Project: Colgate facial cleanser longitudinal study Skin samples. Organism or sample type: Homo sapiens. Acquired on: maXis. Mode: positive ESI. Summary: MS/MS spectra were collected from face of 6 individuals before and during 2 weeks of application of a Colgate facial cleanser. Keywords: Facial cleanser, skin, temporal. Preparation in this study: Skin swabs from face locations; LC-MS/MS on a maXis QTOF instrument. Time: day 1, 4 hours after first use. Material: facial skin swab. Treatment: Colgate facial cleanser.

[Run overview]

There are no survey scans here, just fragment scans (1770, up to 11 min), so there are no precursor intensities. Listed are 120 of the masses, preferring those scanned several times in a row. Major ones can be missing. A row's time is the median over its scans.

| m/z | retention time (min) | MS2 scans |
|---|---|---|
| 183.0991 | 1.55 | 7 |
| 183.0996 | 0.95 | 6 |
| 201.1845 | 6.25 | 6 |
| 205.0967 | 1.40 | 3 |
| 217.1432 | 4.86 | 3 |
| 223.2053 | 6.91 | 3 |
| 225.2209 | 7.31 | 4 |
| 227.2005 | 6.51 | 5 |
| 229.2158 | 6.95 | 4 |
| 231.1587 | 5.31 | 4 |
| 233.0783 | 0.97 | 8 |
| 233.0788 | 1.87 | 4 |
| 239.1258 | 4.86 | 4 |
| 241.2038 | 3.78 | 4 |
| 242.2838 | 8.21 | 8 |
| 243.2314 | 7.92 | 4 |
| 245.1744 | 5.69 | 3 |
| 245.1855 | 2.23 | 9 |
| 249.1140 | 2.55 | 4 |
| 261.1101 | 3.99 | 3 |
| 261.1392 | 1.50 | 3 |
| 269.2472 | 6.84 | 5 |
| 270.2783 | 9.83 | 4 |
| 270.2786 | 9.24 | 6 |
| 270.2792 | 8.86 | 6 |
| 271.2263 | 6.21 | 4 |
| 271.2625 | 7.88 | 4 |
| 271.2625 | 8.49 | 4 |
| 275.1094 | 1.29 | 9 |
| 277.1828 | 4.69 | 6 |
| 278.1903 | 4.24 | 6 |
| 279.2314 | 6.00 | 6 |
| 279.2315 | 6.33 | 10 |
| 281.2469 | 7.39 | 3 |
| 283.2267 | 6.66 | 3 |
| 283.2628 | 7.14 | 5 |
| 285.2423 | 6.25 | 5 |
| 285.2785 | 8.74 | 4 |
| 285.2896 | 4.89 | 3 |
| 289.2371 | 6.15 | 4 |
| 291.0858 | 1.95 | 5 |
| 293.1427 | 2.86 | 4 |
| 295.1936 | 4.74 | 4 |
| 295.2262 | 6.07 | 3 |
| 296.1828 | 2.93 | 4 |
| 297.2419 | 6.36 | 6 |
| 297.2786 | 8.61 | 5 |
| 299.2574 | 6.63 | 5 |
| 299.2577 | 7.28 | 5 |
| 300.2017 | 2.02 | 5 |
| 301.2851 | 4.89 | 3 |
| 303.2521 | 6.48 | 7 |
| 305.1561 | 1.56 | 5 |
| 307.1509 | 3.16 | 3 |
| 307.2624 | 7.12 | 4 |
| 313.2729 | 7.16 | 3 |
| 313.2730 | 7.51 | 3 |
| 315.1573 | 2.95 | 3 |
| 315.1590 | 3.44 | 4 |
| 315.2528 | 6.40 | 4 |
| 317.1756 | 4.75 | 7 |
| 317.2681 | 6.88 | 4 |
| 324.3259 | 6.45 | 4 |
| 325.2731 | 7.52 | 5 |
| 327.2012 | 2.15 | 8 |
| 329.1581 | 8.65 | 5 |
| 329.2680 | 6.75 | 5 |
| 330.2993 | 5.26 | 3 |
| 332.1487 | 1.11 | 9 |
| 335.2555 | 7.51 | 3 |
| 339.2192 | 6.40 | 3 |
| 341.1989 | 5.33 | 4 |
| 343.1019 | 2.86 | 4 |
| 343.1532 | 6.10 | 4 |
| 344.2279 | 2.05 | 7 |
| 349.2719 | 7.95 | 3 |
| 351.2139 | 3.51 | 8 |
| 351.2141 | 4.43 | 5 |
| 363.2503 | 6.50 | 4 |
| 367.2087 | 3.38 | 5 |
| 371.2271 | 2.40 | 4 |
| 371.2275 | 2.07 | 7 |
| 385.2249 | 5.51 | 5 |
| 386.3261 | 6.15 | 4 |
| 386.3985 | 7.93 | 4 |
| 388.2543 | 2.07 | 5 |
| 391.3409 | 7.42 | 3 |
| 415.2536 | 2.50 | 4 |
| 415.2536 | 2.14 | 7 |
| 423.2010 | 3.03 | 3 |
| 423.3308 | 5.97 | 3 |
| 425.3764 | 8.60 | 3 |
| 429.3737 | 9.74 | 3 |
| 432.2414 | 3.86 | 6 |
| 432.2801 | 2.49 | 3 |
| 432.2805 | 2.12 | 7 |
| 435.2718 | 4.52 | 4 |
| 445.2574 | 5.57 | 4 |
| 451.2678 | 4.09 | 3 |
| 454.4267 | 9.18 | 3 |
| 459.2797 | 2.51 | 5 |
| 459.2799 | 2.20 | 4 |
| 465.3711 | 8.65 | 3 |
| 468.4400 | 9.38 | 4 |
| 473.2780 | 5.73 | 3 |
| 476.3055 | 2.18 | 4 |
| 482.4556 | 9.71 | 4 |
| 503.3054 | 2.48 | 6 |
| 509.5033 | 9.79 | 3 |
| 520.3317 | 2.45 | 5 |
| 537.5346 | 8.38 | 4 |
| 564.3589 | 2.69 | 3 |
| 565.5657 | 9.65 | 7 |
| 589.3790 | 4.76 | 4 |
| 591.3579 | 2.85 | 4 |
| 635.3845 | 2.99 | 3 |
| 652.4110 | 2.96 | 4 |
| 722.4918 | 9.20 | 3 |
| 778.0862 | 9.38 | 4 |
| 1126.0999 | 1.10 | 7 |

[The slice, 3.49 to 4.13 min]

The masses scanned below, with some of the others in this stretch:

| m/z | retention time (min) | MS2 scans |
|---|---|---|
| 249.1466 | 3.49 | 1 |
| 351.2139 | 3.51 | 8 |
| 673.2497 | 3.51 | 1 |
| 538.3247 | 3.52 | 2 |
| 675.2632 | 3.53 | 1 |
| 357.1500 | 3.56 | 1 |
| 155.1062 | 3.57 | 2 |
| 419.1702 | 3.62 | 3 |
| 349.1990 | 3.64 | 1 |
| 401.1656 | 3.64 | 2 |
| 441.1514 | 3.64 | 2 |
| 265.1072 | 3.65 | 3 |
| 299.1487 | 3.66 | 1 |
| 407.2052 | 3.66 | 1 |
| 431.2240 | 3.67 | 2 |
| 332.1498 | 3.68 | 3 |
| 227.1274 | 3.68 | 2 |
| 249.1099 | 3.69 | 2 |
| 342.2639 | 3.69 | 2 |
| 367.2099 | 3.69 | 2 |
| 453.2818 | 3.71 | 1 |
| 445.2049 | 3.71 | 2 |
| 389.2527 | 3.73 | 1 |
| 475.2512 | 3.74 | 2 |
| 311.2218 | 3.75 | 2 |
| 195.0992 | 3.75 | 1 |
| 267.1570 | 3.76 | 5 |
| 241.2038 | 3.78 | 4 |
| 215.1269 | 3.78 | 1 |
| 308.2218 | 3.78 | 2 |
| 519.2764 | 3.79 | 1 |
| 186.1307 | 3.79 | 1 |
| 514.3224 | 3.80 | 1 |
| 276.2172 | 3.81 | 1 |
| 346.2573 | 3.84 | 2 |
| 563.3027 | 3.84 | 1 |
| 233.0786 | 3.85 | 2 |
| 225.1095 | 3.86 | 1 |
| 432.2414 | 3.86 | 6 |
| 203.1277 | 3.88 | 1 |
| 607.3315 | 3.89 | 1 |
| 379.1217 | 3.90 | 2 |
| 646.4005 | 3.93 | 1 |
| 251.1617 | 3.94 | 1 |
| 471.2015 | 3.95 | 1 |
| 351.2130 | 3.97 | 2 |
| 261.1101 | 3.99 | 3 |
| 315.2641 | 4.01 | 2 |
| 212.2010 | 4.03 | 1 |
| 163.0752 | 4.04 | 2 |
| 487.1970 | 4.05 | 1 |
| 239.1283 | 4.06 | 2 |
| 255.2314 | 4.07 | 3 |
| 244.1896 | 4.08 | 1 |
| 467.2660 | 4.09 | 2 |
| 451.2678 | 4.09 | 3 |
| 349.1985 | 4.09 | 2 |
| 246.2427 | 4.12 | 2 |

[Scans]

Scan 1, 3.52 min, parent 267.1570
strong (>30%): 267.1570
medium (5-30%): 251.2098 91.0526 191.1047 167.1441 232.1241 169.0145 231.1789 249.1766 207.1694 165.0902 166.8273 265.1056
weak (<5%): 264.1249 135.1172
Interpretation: The ion is C15H23O4+. This scan alone may not settle the call.

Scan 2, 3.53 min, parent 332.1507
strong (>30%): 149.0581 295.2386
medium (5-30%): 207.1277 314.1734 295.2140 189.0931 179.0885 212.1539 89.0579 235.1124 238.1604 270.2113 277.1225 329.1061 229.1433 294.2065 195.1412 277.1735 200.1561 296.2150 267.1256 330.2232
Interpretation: Tentative composition C18H22NO5+. This scan alone may not settle the call.

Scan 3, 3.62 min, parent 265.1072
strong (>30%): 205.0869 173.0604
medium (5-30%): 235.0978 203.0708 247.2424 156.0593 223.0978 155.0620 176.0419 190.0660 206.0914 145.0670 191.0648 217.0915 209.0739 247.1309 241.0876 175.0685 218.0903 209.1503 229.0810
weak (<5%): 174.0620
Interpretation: The ion is C14H17O5+. This scan alone may not settle the call. Estimated probability 0.97.
Structure candidates for C14H16O5 [M+H]+, most likely first: COC(=O)C1=C(O)CCc2c1ccc(OC)c2OC (12%) | 2-(3,4-dimethoxyphenyl)-4-methoxy-2,3-dihydropyran-6-one, COC1=CC(=O)OC(c2ccc(OC)c(OC)c2)C1 (3%) | something else (85%)
Peak assignments: 173.0604 C11H9O2+ (C3H8O3 lost) | 203.0708 C12H11O3+ (C2H6O2 lost) | 205.0869 C12H13O3+ (C2H4O2 lost) | 235.0978 C13H15O4+ (CH2O lost)

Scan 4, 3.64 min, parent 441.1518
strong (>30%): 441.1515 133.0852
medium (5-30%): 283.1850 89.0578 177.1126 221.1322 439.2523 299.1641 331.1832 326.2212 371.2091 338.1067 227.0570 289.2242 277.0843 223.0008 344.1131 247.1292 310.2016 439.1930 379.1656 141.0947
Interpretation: Tentative composition C22H26NaO8+. This scan alone may not settle the call.

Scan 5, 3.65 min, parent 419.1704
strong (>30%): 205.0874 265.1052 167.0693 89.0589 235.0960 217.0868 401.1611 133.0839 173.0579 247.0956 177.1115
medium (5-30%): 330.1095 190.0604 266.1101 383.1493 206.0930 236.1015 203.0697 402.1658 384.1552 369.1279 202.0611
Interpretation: The ion is C22H27O8+. Estimated probability 1.00. Class: Furanoid lignans.
Peak assignments: 89.0589 C4H9O2+ | 167.0693 C9H11O3+ | 173.0579 C11H9O2+ | 177.1115 C8H17O4+ | 203.0697 C12H11O3+ | 217.0868 C13H13O3+ | 235.0960 C13H15O4+ (C9H12O4 lost) | 247.0956 C14H15O4+ (C8H12O4 lost) | 265.1052 C14H17O5+ (C8H10O3 lost) | 383.1493 C22H23O6+ (2 H2O lost) | 401.1611 C22H25O7+ (H2O lost)

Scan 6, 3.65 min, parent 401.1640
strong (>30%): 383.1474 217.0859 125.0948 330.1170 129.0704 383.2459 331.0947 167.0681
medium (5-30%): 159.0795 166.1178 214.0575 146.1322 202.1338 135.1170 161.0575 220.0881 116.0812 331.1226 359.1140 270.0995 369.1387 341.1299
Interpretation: Precursor loses CH4O to 369.1387. By mass alone: 135.1170 C10H15+, 129.0704 C10H9+.

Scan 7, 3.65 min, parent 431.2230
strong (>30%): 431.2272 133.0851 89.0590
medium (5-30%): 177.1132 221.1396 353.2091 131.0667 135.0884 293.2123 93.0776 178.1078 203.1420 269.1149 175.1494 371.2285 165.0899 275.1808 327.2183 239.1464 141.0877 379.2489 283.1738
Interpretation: Likely formula C19H36O9 ([M+Na]+, ion C19H36NaO9+). This ion alone may not settle the call. Estimated probability 0.84.
Peak assignments: 89.0590 C4H9O2+ | 133.0851 C6H13O3+ | 141.0877 C6H14NaO2+ | 165.0899 C10H13O2+ | 203.1420 C14H19O+ | 221.1396 C10H21O5+ | 239.1464 C10H23O6+ (C9H13NaO3 lost) | 283.1738 C12H27O7+ (C7H9NaO2 lost) | 293.2123 C18H29O3+ | 327.2183 C18H31O5+ | 371.2285 C16H35O9+ (C3HNa lost) | 431.2272 precursor

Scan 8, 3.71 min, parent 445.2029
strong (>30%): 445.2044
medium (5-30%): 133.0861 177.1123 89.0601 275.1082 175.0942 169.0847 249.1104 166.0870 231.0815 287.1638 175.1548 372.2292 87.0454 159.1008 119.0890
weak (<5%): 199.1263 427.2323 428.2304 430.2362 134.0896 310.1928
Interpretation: By mass alone: 89.0601 C4H9O2+.

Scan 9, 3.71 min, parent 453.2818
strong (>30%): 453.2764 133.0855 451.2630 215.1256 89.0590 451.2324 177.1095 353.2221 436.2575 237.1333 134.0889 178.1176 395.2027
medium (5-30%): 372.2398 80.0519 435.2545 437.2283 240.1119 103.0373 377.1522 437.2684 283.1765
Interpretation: Precursor loses NH3 to 436.2575. By mass alone: 89.0590 C4H9O2+.

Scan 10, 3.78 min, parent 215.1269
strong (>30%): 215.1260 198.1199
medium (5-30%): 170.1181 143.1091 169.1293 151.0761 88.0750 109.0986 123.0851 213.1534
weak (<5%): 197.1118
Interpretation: The ion is C11H19O4+. This scan alone may not settle the call.

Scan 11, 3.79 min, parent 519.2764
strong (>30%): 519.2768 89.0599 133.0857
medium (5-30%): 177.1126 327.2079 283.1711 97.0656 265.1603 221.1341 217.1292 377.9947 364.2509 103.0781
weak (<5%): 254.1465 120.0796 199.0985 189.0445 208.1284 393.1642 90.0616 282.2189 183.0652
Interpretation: By mass alone: 97.0656 C6H9O+, 89.0599 C4H9O2+.

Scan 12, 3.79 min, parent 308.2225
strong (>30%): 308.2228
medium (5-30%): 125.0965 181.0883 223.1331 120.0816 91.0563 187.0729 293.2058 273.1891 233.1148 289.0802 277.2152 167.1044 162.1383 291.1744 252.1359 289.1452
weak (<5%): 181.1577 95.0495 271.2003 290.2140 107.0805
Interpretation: Tentative composition C18H30NO3+.

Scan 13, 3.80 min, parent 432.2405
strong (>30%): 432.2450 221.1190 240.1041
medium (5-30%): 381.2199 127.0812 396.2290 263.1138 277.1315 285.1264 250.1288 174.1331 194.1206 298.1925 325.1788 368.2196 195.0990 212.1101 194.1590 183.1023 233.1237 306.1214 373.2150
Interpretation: By mass alone: 174.1331 C6H16N5O+.

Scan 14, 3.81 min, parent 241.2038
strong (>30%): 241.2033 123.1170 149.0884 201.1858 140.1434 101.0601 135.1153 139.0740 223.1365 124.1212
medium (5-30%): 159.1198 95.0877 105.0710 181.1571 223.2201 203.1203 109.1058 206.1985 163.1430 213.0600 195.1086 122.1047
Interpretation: By mass alone: 140.1434 C9H18N+.

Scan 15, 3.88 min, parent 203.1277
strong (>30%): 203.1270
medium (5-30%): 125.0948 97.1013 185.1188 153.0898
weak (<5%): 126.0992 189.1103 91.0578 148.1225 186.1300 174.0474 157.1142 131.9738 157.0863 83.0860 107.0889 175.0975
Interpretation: Tentatively COC(=O)CCCCCCCC(=O)O (C10H18O4, [M+H]+). This scan alone may not settle the call. Estimated probability 0.60.
Structure candidates for C10H18O4 [M+H]+, most likely first: COC(=O)CCCCCCCC(=O)O (60%) | Sebacic acid, O=C(O)CCCCCCCCC(=O)O (8%) | something else (32%)
Peak assignments: 83.0860 C6H11+ (C4H8O4 lost) | 97.1013 C7H13+ (C3H6O4 lost) | 125.0948 C8H13O+ (C2H6O3 lost) | 153.0898 C9H13O2+ | 157.0863 C8H13O3+ (C2H6O lost) | 189.1103 C9H17O4+ (CH2 lost) | 203.1270 precursor

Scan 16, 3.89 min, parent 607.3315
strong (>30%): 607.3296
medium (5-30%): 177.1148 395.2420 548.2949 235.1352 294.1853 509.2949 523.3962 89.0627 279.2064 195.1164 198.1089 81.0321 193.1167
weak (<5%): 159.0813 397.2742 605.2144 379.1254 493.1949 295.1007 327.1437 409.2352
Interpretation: Tentative composition C27H52NaO13+. This ion alone may not settle the call.

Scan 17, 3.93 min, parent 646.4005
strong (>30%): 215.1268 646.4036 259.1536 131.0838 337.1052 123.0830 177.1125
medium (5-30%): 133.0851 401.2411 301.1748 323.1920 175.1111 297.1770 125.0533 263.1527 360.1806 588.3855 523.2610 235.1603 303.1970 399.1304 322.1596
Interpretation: The ion is C29H60NO14+. This scan alone may not settle the call. Estimated probability 0.94.
Peak assignments: 133.0851 C6H13O3+ | 175.1111 C12H15O+ | 177.1125 C8H17O4+ | 215.1268 C11H19O4+ | 259.1536 C13H23O5+ | 322.1596 C24H20N+ | 646.4036 precursor

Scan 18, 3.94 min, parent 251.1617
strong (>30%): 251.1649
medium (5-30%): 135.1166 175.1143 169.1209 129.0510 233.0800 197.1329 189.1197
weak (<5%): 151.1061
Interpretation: Unknown.

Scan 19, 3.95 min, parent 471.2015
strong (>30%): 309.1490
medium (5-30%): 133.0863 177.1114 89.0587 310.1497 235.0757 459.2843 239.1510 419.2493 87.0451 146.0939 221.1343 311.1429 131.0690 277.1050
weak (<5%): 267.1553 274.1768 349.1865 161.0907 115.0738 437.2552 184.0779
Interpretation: Tentative composition C26H31O8+. This scan alone may not settle the call. Estimated probability 0.83.
Peak assignments: 87.0451 C4H7O2+ | 89.0587 C4H9O2+ | 115.0738 C6H11O2+ | 131.0690 C6H11O3+ | 133.0863 C6H13O3+ | 177.1114 C8H17O4+ | 235.0757 C16H11O2+ | 277.1050 C15H17O5+ (C11H14O3 lost) | 309.1490 C20H21O3+ (C6H10O5 lost) | 311.1429 C23H19O+

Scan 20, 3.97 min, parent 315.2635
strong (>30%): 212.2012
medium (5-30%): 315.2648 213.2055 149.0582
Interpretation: Tentatively 2-[3-(decanoylamino)propyl-dimethylazaniumyl]acetate, CCCCCCCCCC(=O)NCCC[N+](C)(C)CC(=O)[O-] (C17H34N2O3, [M+H]+). Estimated probability 0.54.
Structure candidates for C17H34N2O3 [M+H]+, most likely first: 2-[3-(decanoylamino)propyl-dimethylazaniumyl]acetate, CCCCCCCCCC(=O)NCCC[N+](C)(C)CC(=O)[O-] (54%) | something else (46%)
Peak assignments: 149.0582 C9H9O2+ | 212.2012 C13H26NO+ (C4H9NO2 lost) | 315.2648 precursor

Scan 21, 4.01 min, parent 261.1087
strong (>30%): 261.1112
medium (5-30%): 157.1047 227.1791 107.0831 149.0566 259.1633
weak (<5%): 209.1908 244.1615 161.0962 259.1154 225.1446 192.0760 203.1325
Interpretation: The ion is C13H18NaO4+. This scan alone may not settle the call.

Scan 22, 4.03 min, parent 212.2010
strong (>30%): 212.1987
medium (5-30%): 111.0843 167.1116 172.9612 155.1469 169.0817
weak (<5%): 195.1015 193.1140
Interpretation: Tentative composition C13H26NO+. This scan alone may not settle the call.

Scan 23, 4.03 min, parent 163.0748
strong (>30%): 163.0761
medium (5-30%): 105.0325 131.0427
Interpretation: Tentative composition C10H11O2+. Possibly formed in the source. Estimated probability 0.82.
Peak assignments: 105.0325 C7H5O+ (C3H6O lost) | 163.0761 precursor

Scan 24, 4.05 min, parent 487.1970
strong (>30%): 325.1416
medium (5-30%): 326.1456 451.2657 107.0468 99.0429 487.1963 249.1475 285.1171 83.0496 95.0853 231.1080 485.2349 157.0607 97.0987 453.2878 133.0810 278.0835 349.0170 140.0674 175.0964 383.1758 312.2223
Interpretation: Precursor loses C6H10O5 to 325.1416. By mass alone: 95.0853 C7H11+.

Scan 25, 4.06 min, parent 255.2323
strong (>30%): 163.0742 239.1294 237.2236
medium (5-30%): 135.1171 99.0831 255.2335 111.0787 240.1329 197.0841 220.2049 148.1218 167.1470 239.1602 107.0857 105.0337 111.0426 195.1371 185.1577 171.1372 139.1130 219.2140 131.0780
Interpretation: Tentative composition C16H31O2+. Some main peaks are unassigned, so the spectrum may be mixed.

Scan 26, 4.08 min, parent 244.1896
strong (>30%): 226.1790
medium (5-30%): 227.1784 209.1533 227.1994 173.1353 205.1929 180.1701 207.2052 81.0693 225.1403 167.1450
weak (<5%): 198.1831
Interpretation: Likely N-Undecanoylglycine, CCCCCCCCCCC(=O)NCC(=O)O or a close isomer (C13H25NO3, [M+H]+). Estimated probability 0.83.
Peak assignments: 81.0693 C6H9+ (C7H17NO3 lost) | 198.1831 C12H24NO+ (CH2O2 lost) | 209.1533 C13H21O2+ (H2O + NH3 lost) | 226.1790 C13H24NO2+ (H2O lost)

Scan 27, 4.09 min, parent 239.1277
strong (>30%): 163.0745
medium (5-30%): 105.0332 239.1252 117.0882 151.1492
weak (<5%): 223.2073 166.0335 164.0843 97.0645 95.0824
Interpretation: Likely formula C13H18O4 ([M+H]+, ion C13H19O4+). Estimated probability 0.93. Class: Benzene and substituted derivatives. This scan alone may not settle the call.
Peak assignments: 97.0645 C6H9O+ (C7H10O3 lost) | 105.0332 C7H5O+ (C6H14O3 lost) | 163.0745 C10H11O2+ (C3H8O2 lost) | 239.1252 precursor

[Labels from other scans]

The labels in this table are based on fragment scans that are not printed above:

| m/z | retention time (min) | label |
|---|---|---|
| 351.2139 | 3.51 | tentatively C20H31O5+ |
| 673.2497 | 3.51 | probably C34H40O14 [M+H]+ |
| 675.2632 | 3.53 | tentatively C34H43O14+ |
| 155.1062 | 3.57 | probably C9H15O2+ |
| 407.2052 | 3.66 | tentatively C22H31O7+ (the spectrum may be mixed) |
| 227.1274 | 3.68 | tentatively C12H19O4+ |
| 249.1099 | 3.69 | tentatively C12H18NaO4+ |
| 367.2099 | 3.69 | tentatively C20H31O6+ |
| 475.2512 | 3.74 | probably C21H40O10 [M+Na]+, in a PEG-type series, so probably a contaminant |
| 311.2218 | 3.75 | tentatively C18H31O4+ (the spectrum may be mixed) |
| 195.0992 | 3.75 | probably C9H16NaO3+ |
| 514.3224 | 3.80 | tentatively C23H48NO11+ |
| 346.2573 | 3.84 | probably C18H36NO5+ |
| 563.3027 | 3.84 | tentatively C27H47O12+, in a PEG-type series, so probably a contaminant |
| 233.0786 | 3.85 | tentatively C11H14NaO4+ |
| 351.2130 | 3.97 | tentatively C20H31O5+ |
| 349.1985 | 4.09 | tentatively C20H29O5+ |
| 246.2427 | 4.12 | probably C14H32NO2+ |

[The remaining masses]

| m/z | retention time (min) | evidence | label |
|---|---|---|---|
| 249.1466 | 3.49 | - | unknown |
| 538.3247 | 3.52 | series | probably an ethoxylated polymer, one of a series with steps of C2H4O |
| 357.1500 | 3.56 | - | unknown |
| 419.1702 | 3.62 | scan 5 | C22H27O8+ |
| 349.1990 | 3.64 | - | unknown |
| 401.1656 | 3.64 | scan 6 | unknown |
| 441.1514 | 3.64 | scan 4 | tentatively C22H26NaO8+ |
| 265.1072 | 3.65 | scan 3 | probably C14H17O5+ |
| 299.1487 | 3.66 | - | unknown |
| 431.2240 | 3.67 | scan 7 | probably C19H36O9 [M+Na]+, in a PEG-type series, so probably a contaminant |
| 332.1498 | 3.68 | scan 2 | tentatively C18H22NO5+ |
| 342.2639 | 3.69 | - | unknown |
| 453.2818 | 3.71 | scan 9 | unknown |
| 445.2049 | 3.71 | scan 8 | unknown |
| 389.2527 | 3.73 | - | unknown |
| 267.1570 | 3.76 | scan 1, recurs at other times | probably C15H23O4+ (perhaps background, or a peak's tail) |
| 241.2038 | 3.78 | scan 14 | unknown |
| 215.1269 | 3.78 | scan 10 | probably C11H19O4+ |
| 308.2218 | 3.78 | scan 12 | tentatively C18H30NO3+ |
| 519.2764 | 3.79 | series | probably an ethoxylated polymer, one of a series with steps of C2H4O |
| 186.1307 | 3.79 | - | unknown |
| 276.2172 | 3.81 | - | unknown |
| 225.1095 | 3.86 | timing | probably [M+Na]+ of the molecule that gives 203.1277 (tentatively COC(=O)CCCCCCCC(=O)O) |
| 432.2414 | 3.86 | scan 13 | unknown |
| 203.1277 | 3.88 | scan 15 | tentatively COC(=O)CCCCCCCC(=O)O, C10H18O4 [M+H]+ |
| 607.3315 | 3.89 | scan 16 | tentatively C27H52NaO13+, in a PEG-type series, so probably a contaminant |
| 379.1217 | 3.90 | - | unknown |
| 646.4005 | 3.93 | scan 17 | probably C29H60NO14+ |
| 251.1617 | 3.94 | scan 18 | unknown |
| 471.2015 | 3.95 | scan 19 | tentatively C26H31O8+ |
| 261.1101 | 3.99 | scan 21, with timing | probably [M+Na]+ of the molecule that gives 239.1283 (C13H18O4) |
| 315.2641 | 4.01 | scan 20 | tentatively 2-[3-(decanoylamino)propyl-dimethylazaniumyl]acetate, C17H34N2O3 [M+H]+, usually a lab contaminant |
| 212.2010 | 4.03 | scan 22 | tentatively C13H26NO+ |
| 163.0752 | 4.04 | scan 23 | tentatively C10H11O2+ |
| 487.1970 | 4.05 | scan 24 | unknown |
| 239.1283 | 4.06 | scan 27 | probably C13H18O4 [M+H]+ |
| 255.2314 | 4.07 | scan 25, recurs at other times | tentatively C16H31O2+ (the spectrum may be mixed) (perhaps background, or a peak's tail) |
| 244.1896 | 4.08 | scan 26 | likely N-Undecanoylglycine or an isomer, C13H25NO3 [M+H]+ |
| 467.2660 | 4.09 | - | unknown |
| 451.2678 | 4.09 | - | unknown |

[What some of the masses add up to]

- At 3.88 min, 2 masses probably come from one molecule, tentatively COC(=O)CCCCCCCC(=O)O (C10H18O4): 203.1277 [M+H]+ and 225.1095 [M+Na]+.
- At 4.06 min, 2 masses probably come from one molecule, C13H18O4: 239.1283 [M+H]+ and 261.1101 [M+Na]+.